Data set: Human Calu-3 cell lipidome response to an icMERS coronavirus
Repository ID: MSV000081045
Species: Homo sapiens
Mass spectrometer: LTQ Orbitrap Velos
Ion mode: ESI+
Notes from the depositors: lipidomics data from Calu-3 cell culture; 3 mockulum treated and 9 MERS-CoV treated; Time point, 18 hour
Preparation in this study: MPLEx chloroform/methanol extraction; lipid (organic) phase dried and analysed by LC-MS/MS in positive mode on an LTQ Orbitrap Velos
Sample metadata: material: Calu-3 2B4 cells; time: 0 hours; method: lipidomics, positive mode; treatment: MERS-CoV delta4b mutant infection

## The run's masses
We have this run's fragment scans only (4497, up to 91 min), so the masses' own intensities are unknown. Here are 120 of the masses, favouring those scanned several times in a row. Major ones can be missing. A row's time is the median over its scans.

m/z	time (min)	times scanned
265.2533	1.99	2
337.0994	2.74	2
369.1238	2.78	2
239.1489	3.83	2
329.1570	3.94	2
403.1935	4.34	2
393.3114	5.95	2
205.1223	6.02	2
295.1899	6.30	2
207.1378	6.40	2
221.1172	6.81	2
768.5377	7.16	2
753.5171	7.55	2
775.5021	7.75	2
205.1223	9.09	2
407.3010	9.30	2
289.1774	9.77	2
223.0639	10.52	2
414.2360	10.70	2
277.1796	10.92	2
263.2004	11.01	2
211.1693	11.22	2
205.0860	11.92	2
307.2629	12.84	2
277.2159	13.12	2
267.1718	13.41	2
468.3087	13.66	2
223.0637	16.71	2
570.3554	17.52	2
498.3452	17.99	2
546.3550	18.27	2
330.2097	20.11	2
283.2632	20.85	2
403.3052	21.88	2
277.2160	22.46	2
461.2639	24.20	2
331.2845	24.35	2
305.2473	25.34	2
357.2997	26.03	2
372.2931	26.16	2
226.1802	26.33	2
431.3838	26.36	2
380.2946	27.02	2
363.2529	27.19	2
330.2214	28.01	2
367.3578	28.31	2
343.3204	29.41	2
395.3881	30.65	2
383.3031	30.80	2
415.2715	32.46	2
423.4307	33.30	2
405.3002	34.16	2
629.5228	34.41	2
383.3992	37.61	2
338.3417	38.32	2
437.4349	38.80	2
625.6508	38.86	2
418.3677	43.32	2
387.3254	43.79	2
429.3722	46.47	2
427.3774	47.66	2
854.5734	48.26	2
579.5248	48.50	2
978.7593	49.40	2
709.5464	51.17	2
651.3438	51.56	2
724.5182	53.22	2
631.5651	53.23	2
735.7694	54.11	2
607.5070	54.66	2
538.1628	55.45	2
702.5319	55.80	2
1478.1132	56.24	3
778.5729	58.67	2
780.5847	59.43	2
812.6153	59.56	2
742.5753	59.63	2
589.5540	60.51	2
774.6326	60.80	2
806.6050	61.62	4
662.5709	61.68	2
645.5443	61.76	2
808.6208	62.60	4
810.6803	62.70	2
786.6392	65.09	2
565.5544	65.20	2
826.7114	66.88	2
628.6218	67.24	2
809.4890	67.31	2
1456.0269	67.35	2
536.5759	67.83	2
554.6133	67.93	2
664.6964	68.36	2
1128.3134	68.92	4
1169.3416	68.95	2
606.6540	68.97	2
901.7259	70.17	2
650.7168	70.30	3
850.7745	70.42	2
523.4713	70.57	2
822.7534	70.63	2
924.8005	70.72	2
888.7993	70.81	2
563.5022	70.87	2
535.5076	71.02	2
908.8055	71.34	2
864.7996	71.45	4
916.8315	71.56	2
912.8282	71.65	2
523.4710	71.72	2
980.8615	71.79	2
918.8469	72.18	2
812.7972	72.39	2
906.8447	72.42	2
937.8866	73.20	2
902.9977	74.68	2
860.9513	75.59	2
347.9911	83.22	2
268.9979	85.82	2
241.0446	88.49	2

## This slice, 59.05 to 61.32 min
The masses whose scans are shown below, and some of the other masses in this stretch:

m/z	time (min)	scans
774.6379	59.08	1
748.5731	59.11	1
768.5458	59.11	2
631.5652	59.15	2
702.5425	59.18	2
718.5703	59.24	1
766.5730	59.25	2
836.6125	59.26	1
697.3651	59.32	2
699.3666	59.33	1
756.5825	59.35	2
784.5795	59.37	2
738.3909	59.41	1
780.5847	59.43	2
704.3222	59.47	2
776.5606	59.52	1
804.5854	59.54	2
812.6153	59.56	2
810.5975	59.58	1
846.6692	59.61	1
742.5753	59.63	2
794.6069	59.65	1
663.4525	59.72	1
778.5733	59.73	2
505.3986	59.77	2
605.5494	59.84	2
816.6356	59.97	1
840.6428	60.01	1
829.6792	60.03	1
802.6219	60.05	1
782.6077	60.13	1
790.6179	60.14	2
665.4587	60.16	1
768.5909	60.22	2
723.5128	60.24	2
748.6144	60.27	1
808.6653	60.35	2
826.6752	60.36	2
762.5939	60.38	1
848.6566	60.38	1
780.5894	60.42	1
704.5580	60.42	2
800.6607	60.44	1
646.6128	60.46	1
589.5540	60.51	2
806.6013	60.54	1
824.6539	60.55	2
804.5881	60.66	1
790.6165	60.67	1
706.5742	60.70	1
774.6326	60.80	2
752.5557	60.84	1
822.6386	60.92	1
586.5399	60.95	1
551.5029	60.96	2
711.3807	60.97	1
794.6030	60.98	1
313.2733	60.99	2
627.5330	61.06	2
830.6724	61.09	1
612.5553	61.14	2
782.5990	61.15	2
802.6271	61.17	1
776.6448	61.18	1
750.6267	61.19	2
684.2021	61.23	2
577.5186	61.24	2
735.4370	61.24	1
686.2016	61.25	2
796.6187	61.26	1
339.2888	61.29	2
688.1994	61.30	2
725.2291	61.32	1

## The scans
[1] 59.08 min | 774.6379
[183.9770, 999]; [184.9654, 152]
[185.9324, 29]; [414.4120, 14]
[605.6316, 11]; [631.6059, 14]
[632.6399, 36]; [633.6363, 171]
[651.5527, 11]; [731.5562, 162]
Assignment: A weak lead: PE O-39:1, C44H88NO7P, [M+H]+. This scan alone may not settle the call.

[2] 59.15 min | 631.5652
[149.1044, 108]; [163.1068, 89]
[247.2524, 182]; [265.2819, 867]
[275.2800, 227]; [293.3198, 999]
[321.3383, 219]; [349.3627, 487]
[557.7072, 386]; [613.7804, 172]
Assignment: Ion formula probably C41H75O4+.

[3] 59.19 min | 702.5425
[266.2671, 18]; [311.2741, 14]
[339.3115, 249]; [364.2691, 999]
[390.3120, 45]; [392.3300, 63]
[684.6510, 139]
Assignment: Ion formula probably C39H77NO7P+.

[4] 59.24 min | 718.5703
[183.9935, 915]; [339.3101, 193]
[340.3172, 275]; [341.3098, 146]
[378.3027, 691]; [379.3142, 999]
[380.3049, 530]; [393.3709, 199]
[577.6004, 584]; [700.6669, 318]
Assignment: Ion formula probably C40H81NO7P+. This scan alone may not settle the call.

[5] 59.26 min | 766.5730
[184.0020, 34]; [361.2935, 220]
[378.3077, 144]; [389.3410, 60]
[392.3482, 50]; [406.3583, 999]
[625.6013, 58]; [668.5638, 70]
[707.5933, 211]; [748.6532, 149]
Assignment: Ion formula C44H81NO7P+; adduct and structure open. Class: Glycerophospholipids. This scan alone may not settle the call.
Fragment ions: 668.5638 C43H74NO4+ | 389.3410 C26H45O2+

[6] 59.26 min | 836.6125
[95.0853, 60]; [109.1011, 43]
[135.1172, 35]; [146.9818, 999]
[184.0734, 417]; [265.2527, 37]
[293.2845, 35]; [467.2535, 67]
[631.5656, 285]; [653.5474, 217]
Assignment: Likely formula C46H88NO8P ([M+Na]+, ion C46H88NNaO8P+). Class: Glycerophospholipids. This scan alone may not settle the call.
Fragment ions: 467.2535 C23H41NaO6P+ | 146.9818 C2H5NaO4P+ | 109.1011 C8H13+ | 95.0853 C7H11+

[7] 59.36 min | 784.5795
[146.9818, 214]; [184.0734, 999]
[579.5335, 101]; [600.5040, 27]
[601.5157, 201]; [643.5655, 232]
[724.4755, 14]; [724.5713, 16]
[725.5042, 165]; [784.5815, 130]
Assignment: Ion formula probably C42H84NNaO8P+. Another ion of the same compound would help confirm this.
Fragment ions: 784.5815 precursor | 643.5655 C40H76NaO4+ (C2H8NO4P lost) | 601.5157 C37H70NaO4+ (C5H14NO4P lost) | 146.9818 C2H5NaO4P+

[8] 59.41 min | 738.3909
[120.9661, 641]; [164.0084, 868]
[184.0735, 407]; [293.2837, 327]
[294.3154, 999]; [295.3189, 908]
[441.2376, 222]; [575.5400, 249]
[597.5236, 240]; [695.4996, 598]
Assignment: No confident match or formula.

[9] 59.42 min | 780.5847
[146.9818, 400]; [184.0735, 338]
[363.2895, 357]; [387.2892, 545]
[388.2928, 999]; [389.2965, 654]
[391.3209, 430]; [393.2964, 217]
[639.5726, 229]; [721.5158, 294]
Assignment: Unknown.

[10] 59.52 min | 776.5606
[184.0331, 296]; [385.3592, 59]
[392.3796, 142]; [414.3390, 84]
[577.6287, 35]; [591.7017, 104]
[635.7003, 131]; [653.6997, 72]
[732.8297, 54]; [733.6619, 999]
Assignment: Ion formula probably C45H79NO7P+. This scan alone may not settle the call. Much of the strong signal is not assigned to this ion.

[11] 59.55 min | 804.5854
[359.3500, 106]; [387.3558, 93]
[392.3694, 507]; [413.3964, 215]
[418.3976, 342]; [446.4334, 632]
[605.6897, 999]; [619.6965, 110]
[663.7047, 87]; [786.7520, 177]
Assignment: Ion formula C47H83NO7P+; adduct and structure open. This scan alone may not settle the call. Much of the strong signal is not assigned to this ion.

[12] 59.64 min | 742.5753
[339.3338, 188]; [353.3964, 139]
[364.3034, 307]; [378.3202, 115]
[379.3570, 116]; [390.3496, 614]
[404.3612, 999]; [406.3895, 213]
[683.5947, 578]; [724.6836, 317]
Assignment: Ion formula probably C42H81NO7P+. This scan alone may not settle the call.

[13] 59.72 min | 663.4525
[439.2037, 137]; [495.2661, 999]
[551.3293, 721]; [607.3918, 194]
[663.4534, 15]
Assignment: Likely Tris(2,4-di-tert-butylphenyl)phosphate, CC(C)(C)c1ccc(OP(=O)(Oc2ccc(C(C)(C)C)cc2C(C)(C)C)Oc2ccc(C(C)(C)C)cc2C(C)(C)C)c(C(C)(C)C)c1 or a close isomer (C42H63O4P, [M+H]+). Class: Organic phosphoric acids and derivatives.
Fragment ions: 663.4534 precursor | 607.3918 C38H56O4P+ (C4H8 lost) | 551.3293 C34H48O4P+ (C8H16 lost) | 495.2661 C30H40O4P+ (C12H24 lost) | 439.2037 C26H32O4P+
Structure candidates for C42H63O4P [M+H]+, most likely first: Tris(2,4-di-tert-butylphenyl)phosphate, CC(C)(C)c1ccc(OP(=O)(Oc2ccc(C(C)(C)C)cc2C(C)(C)C)Oc2ccc(C(C)(C)C)cc2C(C)(C)C)c(C(C)(C)C)c1: 0.40 | tris(3,5-ditert-butylphenyl) phosphate, CC(C)(C)c1cc(OP(=O)(Oc2cc(C(C)(C)C)cc(C(C)(C)C)c2)Oc2cc(C(C)(C)C)cc(C(C)(C)C)c2)cc(C(C)(C)C)c1: 0.04 | not listed: 0.56

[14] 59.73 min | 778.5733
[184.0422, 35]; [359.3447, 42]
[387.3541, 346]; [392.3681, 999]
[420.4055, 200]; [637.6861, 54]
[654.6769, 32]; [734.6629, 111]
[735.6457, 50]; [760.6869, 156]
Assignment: Ion formula probably C45H81NO7P+. This scan alone may not settle the call.

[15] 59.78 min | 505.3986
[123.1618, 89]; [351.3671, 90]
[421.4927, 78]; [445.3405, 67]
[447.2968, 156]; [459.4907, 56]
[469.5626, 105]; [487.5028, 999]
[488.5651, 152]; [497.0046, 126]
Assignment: Ion formula probably C30H53N2O4+. This scan alone may not settle the call. Much of the strong signal is not assigned to this ion.

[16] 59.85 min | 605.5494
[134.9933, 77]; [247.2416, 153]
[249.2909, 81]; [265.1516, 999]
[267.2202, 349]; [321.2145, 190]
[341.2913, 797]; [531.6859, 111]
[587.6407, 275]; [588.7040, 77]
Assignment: Ion formula probably C39H73O4+. Much of the strong signal is not assigned to this ion.

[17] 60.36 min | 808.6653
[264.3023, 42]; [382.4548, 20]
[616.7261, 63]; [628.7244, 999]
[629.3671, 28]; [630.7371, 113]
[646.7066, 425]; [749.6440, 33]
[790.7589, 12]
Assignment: Ion formula C48H90NO8+; adduct and structure open. This scan alone may not settle the call. Much of the strong signal is not assigned to this ion.

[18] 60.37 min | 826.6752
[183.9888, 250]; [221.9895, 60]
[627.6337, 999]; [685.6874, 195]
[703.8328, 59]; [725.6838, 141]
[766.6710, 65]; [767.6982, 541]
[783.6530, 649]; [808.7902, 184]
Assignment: Ion formula probably C48H92NO9+. This scan alone may not settle the call.

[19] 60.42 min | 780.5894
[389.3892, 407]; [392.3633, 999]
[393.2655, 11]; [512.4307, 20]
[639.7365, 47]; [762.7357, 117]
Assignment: Likely the lipid PE 40:3 (C45H84NO8P, [M+H-H2O]+).

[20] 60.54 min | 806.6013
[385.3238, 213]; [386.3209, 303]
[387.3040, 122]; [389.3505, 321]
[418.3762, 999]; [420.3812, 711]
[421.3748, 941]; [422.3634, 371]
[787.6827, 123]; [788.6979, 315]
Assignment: Ion formula probably C47H85NO7P+. This scan alone may not settle the call.

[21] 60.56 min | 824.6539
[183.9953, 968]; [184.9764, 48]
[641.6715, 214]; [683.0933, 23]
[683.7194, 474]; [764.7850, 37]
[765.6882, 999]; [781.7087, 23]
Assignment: Ion formula C48H91NO7P+; adduct and structure open. This scan alone may not settle the call.

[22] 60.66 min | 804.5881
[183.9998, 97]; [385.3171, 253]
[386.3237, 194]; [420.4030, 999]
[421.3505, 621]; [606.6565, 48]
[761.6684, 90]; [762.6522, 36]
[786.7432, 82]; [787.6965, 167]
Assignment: Ion formula probably C47H83NO7P+. This scan alone may not settle the call. Much of the strong signal is not assigned to this ion.

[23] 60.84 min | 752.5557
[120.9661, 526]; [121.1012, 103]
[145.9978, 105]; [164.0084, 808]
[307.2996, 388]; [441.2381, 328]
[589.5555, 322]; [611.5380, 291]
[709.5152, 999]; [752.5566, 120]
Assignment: Precursor loses C2H8NO4P to 611.5380. By mass alone: 121.1012 C9H13+.

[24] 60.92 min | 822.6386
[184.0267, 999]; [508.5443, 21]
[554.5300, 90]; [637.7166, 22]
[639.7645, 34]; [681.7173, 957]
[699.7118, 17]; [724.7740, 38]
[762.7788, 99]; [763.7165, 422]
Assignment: Ion formula probably C48H89NO7P+. This scan alone may not settle the call. Much of the strong signal is not assigned to this ion.

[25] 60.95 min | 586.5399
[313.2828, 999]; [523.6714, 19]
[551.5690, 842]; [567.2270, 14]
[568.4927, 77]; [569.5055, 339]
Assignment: Ion formula C35H72NO5+; adduct and structure open. Much of the strong signal is not assigned to this ion.

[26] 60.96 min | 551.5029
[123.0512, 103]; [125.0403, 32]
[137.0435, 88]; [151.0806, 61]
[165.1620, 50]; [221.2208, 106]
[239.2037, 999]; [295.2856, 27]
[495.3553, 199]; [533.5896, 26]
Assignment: Ion formula probably C35H67O4+. This scan alone may not settle the call.

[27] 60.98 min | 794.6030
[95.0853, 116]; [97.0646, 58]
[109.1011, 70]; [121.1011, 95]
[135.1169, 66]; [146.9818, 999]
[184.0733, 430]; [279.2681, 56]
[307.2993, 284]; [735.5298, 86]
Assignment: A weak lead: PC O-36:2, C44H86NO7P, [M+Na]+.
Fragment ions: 735.5298 C41H77NaO7P+ (C3H9N lost) | 307.2993 C21H39O+ | 279.2681 C19H35O+ | 146.9818 C2H5NaO4P+ | 135.1169 C10H15+ | 121.1011 C9H13+ | 109.1011 C8H13+ | 97.0646 C6H9O+ | 95.0853 C7H11+

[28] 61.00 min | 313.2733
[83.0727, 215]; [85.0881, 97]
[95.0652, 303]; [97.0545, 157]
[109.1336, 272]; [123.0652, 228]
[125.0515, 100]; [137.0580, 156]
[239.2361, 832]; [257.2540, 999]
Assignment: Ion formula probably C19H37O3+. Much of the strong signal is not assigned to this ion.

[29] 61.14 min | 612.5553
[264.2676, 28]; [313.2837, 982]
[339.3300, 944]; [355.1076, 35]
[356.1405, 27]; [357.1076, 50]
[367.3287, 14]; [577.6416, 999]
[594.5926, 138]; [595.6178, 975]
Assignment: Ion formula probably C37H74NO5+. This scan alone may not settle the call. Much of the strong signal is not assigned to this ion.

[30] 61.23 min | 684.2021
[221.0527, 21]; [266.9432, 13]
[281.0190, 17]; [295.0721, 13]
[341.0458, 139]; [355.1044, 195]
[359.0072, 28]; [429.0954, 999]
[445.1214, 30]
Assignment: Likely siloxane background ion.

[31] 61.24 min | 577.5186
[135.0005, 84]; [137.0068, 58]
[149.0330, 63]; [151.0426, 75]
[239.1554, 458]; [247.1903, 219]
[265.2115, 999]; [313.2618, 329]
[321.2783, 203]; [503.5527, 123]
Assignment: Ion formula probably C37H69O4+. This scan alone may not settle the call.

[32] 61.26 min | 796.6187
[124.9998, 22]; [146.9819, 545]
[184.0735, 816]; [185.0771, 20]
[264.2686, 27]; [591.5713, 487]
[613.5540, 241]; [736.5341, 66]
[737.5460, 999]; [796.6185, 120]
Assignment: Ion formula probably C44H88NNaO7P+. Class: Glycerophospholipids.
Fragment ions: 796.6185 precursor | 737.5460 C41H79NaO7P+ (C3H9N lost) | 591.5713 C39H75O3+ | 146.9819 C2H5NaO4P+

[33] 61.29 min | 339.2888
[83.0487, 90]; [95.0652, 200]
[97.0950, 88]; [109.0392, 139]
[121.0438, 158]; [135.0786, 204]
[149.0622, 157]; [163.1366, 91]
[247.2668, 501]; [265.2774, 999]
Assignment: Ion formula C21H39O3+; adduct and structure open. This scan alone may not settle the call. Much of the strong signal is not assigned to this ion.

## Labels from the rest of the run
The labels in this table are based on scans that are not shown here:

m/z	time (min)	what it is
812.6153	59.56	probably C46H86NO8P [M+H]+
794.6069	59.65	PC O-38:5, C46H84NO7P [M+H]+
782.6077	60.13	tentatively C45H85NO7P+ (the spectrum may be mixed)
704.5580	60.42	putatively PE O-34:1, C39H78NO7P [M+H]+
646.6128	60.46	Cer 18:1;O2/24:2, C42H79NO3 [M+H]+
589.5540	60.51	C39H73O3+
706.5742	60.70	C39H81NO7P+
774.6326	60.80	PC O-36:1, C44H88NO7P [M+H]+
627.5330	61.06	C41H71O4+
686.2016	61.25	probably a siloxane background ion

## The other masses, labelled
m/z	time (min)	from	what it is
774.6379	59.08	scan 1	tentatively PE O-39:1, C44H88NO7P [M+H]+
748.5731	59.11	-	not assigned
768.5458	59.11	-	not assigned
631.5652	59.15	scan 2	tentatively C41H75O4+
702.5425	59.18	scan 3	tentatively C39H77NO7P+
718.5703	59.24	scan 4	tentatively C40H81NO7P+
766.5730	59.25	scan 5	probably C44H81NO7P+
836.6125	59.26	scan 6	probably C46H88NO8P [M+Na]+
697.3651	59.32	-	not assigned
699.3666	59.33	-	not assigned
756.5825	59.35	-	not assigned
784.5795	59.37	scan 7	tentatively C42H84NNaO8P+
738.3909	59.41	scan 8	not assigned
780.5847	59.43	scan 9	not assigned
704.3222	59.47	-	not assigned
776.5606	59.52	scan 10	tentatively C45H79NO7P+ (the spectrum may be mixed)
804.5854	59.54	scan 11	probably C47H83NO7P+ (the spectrum may be mixed)
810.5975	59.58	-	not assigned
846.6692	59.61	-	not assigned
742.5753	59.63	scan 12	tentatively C42H81NO7P+
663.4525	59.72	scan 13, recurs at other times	likely Tris(2,4-di-tert-butylphenyl)phosphate or an isomer, C42H63O4P [M+H]+, usually a lab contaminant (perhaps background, or a peak's tail)
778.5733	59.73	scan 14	tentatively C45H81NO7P+
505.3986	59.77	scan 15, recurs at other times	tentatively C30H53N2O4+ (the spectrum may be mixed) (perhaps background, or a peak's tail)
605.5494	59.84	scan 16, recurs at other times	tentatively C39H73O4+ (the spectrum may be mixed) (perhaps background, or a peak's tail)
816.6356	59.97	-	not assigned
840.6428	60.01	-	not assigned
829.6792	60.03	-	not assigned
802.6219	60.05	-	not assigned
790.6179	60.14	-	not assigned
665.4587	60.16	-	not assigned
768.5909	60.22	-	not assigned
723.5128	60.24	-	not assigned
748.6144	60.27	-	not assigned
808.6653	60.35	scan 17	probably C48H90NO8+ (the spectrum may be mixed)
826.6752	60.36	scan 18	tentatively C48H92NO9+
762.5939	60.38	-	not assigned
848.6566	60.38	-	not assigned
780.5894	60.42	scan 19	likely PE 40:3, C45H84NO8P [M+H-H2O]+
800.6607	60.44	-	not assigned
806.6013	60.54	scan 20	tentatively C47H85NO7P+
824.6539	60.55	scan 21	probably C48H91NO7P+
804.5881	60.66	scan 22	tentatively C47H83NO7P+ (the spectrum may be mixed)
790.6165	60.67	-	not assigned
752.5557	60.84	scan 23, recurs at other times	not assigned (perhaps background, or a peak's tail)
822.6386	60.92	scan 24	tentatively C48H89NO7P+ (the spectrum may be mixed)
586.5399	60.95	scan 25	probably C35H72NO5+ (the spectrum may be mixed)
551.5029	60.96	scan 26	tentatively C35H67O4+
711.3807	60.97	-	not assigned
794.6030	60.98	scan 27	tentatively PC O-36:2, C44H86NO7P [M+Na]+
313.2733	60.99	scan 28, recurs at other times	tentatively C19H37O3+ (the spectrum may be mixed) (perhaps background, or a peak's tail)
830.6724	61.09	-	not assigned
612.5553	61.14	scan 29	tentatively C37H74NO5+ (the spectrum may be mixed)
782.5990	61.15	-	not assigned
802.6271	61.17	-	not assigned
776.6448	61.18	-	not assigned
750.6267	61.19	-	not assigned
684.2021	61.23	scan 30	probably a siloxane background ion
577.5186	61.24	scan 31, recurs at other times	tentatively C37H69O4+ (perhaps background, or a peak's tail)
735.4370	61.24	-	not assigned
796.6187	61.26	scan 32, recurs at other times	tentatively C44H88NNaO7P+ (perhaps background, or a peak's tail)
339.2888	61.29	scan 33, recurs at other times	probably C21H39O3+ (the spectrum may be mixed) (perhaps background, or a peak's tail)
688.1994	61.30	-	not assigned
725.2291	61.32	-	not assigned